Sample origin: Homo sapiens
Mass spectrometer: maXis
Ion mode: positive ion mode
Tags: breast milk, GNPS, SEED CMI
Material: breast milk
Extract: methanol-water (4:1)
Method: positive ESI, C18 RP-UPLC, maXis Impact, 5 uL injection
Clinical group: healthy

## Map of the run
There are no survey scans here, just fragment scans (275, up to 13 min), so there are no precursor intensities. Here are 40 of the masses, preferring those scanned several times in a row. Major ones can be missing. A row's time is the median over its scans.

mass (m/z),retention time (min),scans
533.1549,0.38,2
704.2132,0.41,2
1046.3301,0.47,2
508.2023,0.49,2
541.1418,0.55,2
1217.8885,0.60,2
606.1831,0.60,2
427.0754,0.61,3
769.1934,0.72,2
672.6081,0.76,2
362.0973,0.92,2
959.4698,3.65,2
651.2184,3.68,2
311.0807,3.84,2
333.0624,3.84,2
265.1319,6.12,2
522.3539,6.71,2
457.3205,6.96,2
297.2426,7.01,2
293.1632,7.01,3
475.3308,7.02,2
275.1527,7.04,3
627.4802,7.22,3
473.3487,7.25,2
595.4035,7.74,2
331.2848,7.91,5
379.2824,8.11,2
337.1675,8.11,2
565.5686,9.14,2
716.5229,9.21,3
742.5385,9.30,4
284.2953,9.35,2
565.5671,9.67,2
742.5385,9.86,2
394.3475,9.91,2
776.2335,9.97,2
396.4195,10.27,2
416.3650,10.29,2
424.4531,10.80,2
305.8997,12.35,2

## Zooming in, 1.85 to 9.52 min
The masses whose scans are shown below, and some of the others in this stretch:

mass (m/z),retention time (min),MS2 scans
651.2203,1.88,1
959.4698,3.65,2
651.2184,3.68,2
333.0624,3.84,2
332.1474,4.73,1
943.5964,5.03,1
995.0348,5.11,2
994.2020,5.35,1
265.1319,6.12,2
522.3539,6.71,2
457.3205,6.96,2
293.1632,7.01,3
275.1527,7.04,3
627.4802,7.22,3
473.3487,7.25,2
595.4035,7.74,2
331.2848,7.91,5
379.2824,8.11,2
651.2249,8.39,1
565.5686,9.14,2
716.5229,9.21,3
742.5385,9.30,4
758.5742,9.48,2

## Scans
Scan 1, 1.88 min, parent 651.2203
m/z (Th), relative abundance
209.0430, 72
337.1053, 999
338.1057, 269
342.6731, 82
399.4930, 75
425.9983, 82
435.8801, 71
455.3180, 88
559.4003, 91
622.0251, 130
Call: Ion formula probably C36H36NaO10+.

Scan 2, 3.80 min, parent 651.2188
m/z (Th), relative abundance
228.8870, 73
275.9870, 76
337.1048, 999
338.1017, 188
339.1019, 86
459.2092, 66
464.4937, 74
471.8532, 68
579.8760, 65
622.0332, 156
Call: Tentatively Diethylene glycol dibenzoate, O=C(OCCOCCOC(=O)c1ccccc1)c1ccccc1 (C18H18O5, [2M+Na]+). This ion alone may not settle the call.

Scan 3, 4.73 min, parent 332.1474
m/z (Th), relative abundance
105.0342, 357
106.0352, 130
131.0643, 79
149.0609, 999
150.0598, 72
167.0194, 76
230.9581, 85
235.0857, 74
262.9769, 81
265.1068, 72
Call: Ion formula probably C18H22NO5+. This scan alone may not settle the call.

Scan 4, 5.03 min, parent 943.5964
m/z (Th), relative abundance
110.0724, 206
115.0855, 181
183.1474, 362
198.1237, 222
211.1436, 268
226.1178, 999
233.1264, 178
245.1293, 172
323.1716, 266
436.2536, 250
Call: No confident match or formula.

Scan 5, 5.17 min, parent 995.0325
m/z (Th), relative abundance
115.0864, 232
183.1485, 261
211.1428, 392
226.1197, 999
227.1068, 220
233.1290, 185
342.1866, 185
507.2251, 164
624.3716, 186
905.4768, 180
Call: By mass alone: 115.0864 C5H11N2O+.

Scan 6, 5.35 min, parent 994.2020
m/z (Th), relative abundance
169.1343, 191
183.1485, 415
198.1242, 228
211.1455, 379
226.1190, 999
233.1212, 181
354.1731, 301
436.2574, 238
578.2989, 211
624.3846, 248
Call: By mass alone: 169.1343 C9H17N2O+.

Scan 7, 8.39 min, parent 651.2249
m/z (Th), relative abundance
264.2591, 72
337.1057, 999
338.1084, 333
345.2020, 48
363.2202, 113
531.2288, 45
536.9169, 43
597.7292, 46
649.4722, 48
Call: Tentative formulas, best first: C26H39N2O17+, score 0.12.

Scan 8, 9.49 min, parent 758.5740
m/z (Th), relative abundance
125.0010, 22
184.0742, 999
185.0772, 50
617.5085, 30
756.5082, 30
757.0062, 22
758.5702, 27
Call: A weak lead: PC 34:2, C42H80NO8P, [M+H]+.

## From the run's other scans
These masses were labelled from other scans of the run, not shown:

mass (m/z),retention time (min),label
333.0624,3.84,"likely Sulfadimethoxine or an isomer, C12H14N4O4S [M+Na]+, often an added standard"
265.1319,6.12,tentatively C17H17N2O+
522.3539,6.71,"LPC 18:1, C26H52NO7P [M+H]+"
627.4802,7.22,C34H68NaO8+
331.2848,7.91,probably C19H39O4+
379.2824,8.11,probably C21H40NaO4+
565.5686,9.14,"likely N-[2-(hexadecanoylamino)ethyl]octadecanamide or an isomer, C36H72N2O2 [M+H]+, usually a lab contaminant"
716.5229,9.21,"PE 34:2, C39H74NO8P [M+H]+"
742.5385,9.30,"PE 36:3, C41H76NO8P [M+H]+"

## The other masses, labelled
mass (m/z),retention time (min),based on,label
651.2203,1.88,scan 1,tentatively C36H36NaO10+
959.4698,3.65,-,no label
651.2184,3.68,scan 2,"tentatively Diethylene glycol dibenzoate, C18H18O5 [2M+Na]+, usually a lab contaminant"
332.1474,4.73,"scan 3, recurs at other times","tentatively C18H22NO5+ (perhaps background, or a peak's tail)"
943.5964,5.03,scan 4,no label
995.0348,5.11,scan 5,no label
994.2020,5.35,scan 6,no label
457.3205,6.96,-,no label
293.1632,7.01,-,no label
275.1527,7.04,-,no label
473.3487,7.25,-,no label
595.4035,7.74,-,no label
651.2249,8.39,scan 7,no label
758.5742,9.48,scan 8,"tentatively PC 34:2, C42H80NO8P [M+H]+"